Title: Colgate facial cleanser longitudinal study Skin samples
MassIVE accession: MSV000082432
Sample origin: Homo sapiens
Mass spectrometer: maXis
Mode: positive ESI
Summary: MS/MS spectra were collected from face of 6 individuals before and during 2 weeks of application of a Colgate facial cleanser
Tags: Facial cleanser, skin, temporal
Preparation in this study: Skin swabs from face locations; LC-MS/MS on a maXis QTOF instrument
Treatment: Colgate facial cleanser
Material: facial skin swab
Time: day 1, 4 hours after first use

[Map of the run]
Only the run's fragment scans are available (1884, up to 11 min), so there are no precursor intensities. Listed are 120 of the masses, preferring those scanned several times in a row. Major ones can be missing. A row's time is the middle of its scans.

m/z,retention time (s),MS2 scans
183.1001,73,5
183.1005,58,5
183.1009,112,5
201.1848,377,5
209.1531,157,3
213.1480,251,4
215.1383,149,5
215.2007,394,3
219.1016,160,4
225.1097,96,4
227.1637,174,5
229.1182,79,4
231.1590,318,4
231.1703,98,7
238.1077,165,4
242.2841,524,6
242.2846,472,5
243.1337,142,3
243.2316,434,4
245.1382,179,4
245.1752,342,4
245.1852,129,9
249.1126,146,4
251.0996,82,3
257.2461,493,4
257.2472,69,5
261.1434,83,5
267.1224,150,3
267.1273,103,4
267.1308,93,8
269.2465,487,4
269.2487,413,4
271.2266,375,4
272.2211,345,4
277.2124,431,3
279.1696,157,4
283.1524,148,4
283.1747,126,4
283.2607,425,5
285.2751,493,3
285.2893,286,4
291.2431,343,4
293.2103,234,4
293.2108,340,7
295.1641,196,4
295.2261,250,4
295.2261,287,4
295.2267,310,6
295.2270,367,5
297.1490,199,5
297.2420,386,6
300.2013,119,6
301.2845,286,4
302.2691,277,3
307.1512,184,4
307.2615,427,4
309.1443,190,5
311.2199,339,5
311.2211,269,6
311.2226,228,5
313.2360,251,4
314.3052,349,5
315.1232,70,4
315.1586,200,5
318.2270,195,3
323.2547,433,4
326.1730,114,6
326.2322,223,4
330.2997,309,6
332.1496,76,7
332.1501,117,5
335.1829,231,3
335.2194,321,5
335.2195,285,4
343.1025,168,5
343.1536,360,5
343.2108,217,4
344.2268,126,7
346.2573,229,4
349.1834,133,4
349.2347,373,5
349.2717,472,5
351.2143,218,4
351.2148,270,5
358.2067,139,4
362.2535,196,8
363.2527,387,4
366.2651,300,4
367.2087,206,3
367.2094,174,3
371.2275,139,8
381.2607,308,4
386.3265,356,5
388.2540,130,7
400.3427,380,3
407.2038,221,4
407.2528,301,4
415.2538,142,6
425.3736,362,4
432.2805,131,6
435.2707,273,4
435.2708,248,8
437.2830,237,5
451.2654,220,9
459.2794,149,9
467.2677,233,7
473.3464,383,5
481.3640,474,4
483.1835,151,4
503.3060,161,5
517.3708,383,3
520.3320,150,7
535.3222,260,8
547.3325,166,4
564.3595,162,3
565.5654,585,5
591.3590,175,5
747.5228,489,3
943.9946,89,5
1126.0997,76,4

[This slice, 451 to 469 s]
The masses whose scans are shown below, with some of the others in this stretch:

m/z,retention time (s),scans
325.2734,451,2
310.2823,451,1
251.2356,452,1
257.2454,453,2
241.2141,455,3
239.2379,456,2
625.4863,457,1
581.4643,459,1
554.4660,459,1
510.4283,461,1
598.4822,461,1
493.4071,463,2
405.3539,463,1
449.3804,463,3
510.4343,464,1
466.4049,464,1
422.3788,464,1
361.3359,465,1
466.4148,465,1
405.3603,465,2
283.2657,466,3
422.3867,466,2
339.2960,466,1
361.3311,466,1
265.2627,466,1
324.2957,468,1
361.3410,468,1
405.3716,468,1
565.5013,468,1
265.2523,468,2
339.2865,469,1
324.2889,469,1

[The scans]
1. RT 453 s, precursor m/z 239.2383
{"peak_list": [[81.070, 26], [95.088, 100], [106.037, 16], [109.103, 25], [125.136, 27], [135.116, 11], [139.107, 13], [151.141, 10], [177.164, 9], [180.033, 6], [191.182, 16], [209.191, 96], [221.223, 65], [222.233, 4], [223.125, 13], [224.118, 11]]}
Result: Ion formula C16H31O+; adduct and structure open. A better scan would help confirm this. Some main peaks are unassigned, so the spectrum may be mixed.

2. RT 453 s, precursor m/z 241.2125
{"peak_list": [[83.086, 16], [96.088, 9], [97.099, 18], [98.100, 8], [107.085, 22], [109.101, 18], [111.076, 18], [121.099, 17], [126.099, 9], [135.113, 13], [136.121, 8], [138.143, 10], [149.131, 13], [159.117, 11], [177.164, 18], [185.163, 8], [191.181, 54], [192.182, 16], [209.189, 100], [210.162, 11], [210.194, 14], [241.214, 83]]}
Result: Formula: undetermined. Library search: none.

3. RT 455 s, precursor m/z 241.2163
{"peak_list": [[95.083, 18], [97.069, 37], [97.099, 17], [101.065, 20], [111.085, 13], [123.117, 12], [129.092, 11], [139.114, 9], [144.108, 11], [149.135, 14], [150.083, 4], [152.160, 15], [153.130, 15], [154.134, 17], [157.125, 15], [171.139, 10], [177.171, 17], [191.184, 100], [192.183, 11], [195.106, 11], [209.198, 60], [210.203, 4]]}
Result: Small ions: 171.139 C10H19O2+, 129.092 C7H13O2+, 123.117 C9H15+. Formula: undetermined. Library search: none.

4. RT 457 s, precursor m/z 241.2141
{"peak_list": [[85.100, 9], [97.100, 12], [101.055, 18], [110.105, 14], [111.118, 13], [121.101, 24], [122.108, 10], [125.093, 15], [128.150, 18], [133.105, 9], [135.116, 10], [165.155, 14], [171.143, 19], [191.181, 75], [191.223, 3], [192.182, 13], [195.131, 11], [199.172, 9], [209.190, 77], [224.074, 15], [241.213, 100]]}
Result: Small ions: 97.100 C7H13+, 85.100 C6H13+. Formula: undetermined. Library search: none.

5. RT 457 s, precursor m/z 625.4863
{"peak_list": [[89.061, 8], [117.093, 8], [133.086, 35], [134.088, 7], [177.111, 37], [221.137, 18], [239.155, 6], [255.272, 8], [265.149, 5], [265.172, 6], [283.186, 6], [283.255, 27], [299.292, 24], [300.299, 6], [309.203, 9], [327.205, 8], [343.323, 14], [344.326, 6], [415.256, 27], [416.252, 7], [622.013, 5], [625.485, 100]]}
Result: Ion formula probably C33H69O10+. A better scan would help confirm this.

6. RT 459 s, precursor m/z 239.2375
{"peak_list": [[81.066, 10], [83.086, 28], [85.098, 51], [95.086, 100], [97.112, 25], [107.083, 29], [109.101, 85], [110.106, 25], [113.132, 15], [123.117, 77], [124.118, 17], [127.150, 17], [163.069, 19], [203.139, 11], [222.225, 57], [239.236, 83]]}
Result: Likely formula C16H30O ([M+H]+, ion C16H31O+). Estimated probability 0.89.
Peak assignments: m/z 239.236 precursor | m/z 123.117 C9H15+ | m/z 113.132 C8H17+ | m/z 109.101 C8H13+ | m/z 95.086 C7H11+ | m/z 83.086 C6H11+
Candidates for C16H30O [M+H]+, with the chance of each: Muscone, CC1CCCCCCCCCCCCC(=O)C1: 38% | other: 62%

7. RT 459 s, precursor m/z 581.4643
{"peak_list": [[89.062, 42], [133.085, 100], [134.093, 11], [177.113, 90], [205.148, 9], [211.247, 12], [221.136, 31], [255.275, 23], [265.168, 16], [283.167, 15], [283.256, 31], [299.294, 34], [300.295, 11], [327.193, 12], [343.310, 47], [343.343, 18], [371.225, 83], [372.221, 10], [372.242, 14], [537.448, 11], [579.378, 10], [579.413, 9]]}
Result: Ion formula C31H65O9+; adduct and structure open. A better scan would help confirm this.

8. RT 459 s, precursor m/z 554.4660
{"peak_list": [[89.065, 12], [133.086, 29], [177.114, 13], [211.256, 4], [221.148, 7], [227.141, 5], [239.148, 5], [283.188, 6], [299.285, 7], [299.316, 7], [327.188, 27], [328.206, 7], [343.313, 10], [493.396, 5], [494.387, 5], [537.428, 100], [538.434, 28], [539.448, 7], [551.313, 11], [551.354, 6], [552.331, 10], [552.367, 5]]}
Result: Ion formula probably C29H64NO8+. A better scan would help confirm this.

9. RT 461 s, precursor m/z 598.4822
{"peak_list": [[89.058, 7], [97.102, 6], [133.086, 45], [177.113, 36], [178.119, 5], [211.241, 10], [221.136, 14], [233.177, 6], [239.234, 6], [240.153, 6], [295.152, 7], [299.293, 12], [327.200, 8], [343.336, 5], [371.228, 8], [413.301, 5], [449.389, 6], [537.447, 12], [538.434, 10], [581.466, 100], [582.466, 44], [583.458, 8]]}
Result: Ion formula probably C31H68NO9+. A better scan would help confirm this. Estimated probability 0.71.
Peak assignments: m/z 581.466 C31H65O9+ (NH3 lost) | m/z 538.434 C28H60NO8+ (C3H8O lost) | m/z 371.228 C16H35O9+ | m/z 327.200 C14H31O8+ | m/z 299.293 C19H39O2+ | m/z 211.241 C15H31+ | m/z 97.102 C7H13+
Candidates for C31H64O9 [M+NH4]+, with the chance of each: CCCCCCCCCCCCCCCOCCOCCOCCOCCOCCOCCOCCOCCO: 24% | other: 76%

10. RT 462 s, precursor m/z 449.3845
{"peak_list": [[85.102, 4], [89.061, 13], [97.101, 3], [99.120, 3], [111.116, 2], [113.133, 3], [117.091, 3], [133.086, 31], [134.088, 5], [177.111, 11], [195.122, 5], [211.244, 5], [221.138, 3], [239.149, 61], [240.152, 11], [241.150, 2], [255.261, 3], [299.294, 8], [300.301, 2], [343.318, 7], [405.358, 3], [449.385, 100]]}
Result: Tentatively CCCCCCCCCCCCCCCOCCOCCOCCOCCOCCO or a related isomer (C25H52O6, [M+H]+). Estimated probability 0.57. Class: Organooxygen compounds.
Peak assignments: m/z 449.385 precursor | m/z 405.358 C23H49O5+ (C2H4O lost) | m/z 343.318 C21H43O3+ | m/z 299.294 C19H39O2+ | m/z 239.149 C10H23O6+ | m/z 195.122 C8H19O5+ | m/z 117.091 C6H13O2+ | m/z 113.133 C8H17+ | m/z 97.101 C7H13+ | m/z 85.102 C6H13+

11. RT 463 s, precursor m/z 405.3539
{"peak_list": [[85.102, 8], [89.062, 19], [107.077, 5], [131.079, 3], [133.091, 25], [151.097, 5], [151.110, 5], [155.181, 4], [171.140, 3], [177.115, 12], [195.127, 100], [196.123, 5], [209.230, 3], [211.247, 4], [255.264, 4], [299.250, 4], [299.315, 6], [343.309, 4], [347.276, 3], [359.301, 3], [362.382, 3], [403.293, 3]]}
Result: Ion formula probably C23H49O5+. A better scan would help confirm this. Some main peaks are unassigned, so the spectrum may be mixed.

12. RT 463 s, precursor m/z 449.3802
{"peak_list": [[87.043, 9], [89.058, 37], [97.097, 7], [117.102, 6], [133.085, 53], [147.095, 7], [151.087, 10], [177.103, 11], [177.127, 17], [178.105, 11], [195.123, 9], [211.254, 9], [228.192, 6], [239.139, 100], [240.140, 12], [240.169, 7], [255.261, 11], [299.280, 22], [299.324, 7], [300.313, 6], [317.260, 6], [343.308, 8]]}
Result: Ion formula probably C25H53O6+. A better scan would help confirm this.

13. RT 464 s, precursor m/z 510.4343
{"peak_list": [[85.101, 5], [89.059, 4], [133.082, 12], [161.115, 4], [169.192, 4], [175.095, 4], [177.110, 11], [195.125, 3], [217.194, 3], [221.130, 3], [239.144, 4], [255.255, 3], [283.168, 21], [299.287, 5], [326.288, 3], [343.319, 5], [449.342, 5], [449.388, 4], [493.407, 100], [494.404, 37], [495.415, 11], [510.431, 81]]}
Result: Ion formula C27H60NO7+; adduct and structure open. Estimated probability 0.99. Class: Organooxygen compounds.
Peak assignments: m/z 510.431 precursor | m/z 494.404 C26H56NO7+ (CH4 lost) | m/z 493.407 C27H57O7+ (NH3 lost) | m/z 175.095 C8H15O4+ | m/z 85.101 C6H13+

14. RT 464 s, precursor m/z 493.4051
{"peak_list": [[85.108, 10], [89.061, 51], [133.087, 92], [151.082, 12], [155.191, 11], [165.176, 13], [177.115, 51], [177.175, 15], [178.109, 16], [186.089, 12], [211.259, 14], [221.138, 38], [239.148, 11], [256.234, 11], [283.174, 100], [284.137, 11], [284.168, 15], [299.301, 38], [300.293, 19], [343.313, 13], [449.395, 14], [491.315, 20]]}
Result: Ion formula probably C27H57O7+. A better scan would help confirm this.

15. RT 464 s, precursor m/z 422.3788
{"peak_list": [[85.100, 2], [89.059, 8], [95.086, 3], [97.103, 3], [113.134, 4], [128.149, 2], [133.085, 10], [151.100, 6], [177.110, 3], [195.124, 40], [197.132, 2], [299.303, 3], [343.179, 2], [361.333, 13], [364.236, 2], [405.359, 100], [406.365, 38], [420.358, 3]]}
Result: Tentatively 2-[2-[2-(2-pentadecoxyethoxy)ethoxy]ethoxy]ethanol, CCCCCCCCCCCCCCCOCCOCCOCCOCCO or a related isomer (C23H48O5, [M+NH4]+). Estimated probability 0.63. Class: Organooxygen compounds.
Peak assignments: m/z 405.359 C23H49O5+ (NH3 lost) | m/z 361.333 C21H45O4+ (C2H7NO lost) | m/z 195.124 C8H19O5+

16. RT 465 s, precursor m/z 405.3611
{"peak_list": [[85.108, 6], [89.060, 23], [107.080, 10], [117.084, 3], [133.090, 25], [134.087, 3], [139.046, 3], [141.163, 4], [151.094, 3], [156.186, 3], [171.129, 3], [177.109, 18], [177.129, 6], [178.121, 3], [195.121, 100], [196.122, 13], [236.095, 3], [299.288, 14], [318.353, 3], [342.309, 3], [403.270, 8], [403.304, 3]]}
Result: Small ions: 107.080 C3H11N2O2+, 89.060 C4H9O2+. Possible markers: 89.060 (polyethylene glycol unit). Formula: undetermined. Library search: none.

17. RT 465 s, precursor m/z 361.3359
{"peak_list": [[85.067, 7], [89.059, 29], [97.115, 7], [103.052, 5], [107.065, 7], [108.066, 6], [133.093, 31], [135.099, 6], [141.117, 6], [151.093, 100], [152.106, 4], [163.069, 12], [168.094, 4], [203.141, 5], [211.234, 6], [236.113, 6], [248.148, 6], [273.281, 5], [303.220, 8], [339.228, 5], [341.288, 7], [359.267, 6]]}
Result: Small ions: 108.066 C3H10NO3+, 89.059 C4H9O2+. Possible markers: 89.059 (polyethylene glycol unit). Formula: undetermined. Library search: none.

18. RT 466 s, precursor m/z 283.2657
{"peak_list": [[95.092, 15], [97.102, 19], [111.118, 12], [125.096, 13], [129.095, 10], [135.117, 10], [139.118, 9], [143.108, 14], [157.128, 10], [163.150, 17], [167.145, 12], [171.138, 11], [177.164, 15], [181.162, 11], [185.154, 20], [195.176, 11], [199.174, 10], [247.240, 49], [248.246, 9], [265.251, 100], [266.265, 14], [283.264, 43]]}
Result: Formula: undetermined. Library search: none.

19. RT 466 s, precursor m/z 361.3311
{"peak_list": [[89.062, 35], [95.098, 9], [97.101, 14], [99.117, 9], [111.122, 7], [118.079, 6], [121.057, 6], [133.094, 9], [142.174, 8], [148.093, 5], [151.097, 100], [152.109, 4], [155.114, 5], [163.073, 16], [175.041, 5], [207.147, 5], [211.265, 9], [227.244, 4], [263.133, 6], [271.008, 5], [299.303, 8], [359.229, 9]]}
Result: Likely formula C21H44O4 ([M+H]+, ion C21H45O4+). Estimated probability 0.92.
Peak assignments: m/z 151.097 C6H15O4+ | m/z 99.117 C7H15+ | m/z 97.101 C7H13+
Candidates for C21H44O4 [M+H]+, with the chance of each: 2-[2-(2-pentadecoxyethoxy)ethoxy]ethanol, CCCCCCCCCCCCCCCOCCOCCOCCO: 44% | 2-[2-[2-(2-methyltetradecan-3-yloxy)ethoxy]ethoxy]ethanol, CCCCCCCCCCCC(OCCOCCOCCO)C(C)C: 5% | other: 51%

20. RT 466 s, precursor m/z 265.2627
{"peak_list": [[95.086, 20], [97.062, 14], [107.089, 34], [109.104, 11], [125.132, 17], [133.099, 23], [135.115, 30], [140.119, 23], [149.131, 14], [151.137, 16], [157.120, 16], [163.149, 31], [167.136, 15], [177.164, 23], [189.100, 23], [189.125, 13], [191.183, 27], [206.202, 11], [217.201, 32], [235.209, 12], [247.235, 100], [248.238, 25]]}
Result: Small ions: 163.149 C12H19+, 125.132 C9H17+, 95.086 C7H11+. Formula: undetermined. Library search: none.

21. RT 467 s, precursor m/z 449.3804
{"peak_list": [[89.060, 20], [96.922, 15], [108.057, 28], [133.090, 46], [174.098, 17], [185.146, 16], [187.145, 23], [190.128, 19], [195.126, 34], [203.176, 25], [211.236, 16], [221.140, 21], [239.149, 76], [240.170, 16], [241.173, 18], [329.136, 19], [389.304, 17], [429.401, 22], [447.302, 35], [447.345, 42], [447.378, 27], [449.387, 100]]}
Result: Ion formula C25H53O6+; adduct and structure open. A better scan would help confirm this. Some main peaks are unassigned, so the spectrum may be mixed.

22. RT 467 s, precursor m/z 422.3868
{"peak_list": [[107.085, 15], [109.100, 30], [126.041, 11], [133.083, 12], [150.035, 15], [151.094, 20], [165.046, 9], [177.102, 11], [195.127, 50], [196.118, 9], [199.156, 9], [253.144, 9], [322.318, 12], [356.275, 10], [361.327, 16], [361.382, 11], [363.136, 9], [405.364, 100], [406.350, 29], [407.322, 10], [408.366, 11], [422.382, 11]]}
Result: Ion formula probably C23H52NO5+. A better scan would help confirm this.

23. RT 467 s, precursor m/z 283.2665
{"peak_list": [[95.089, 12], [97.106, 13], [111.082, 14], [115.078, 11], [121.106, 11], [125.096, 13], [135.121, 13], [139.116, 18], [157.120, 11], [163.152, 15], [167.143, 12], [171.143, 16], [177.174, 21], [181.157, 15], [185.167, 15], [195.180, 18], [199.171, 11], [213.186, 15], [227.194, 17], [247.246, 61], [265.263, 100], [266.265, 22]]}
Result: Losses from the precursor: 2 H2O to 247.246. Formula: undetermined. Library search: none.

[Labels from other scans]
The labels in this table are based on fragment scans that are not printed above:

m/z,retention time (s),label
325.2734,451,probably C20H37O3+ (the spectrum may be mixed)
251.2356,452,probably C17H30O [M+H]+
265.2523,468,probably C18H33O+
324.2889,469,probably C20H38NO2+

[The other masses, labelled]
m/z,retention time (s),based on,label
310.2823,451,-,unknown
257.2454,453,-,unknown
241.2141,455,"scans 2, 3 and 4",unknown
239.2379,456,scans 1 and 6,probably C16H30O [M+H]+
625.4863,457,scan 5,tentatively C33H69O10+
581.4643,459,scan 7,probably C31H65O9+
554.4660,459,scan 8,tentatively C29H64NO8+
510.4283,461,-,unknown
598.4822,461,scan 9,tentatively C31H68NO9+
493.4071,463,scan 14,tentatively C27H57O7+
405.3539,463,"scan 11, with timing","probably [M+H]+ of the molecule that gives 422.3788 (C23H48O5), usually a lab contaminant"
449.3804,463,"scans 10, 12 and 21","tentatively CCCCCCCCCCCCCCCOCCOCCOCCOCCOCCO or an isomer, C25H52O6 [M+H]+, usually a lab contaminant"
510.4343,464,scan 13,C27H60NO7+
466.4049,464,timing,"probably [M+NH4]+ of the molecule that gives 449.3804 (tentatively CCCCCCCCCCCCCCCOCCOCCOCCOCCOCCO or an isomer), usually a lab contaminant"
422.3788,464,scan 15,"tentatively 2-[2-[2-(2-pentadecoxyethoxy)ethoxy]ethoxy]ethanol or an isomer, C23H48O5 [M+NH4]+, usually a lab contaminant"
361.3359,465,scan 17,unknown
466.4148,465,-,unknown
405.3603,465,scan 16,unknown
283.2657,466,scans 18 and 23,unknown
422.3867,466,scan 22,tentatively C23H52NO5+
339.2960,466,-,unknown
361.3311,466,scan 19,probably C21H44O4 [M+H]+
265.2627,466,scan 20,unknown
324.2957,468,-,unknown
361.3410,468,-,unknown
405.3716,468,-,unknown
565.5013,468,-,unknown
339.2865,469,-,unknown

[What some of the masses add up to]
- At 463 s, 2 masses probably come from one molecule, tentatively CCCCCCCCCCCCCCCOCCOCCOCCOCCOCCO or an isomer (C25H52O6), usually a lab contaminant: 449.3804 [M+H]+ and 466.4049 [M+NH4]+.
- At 464 s, 2 masses probably come from one molecule, tentatively 2-[2-[2-(2-pentadecoxyethoxy)ethoxy]ethoxy]ethanol or an isomer (C23H48O5), usually a lab contaminant: 422.3788 [M+NH4]+ and 405.3539 [M+H]+.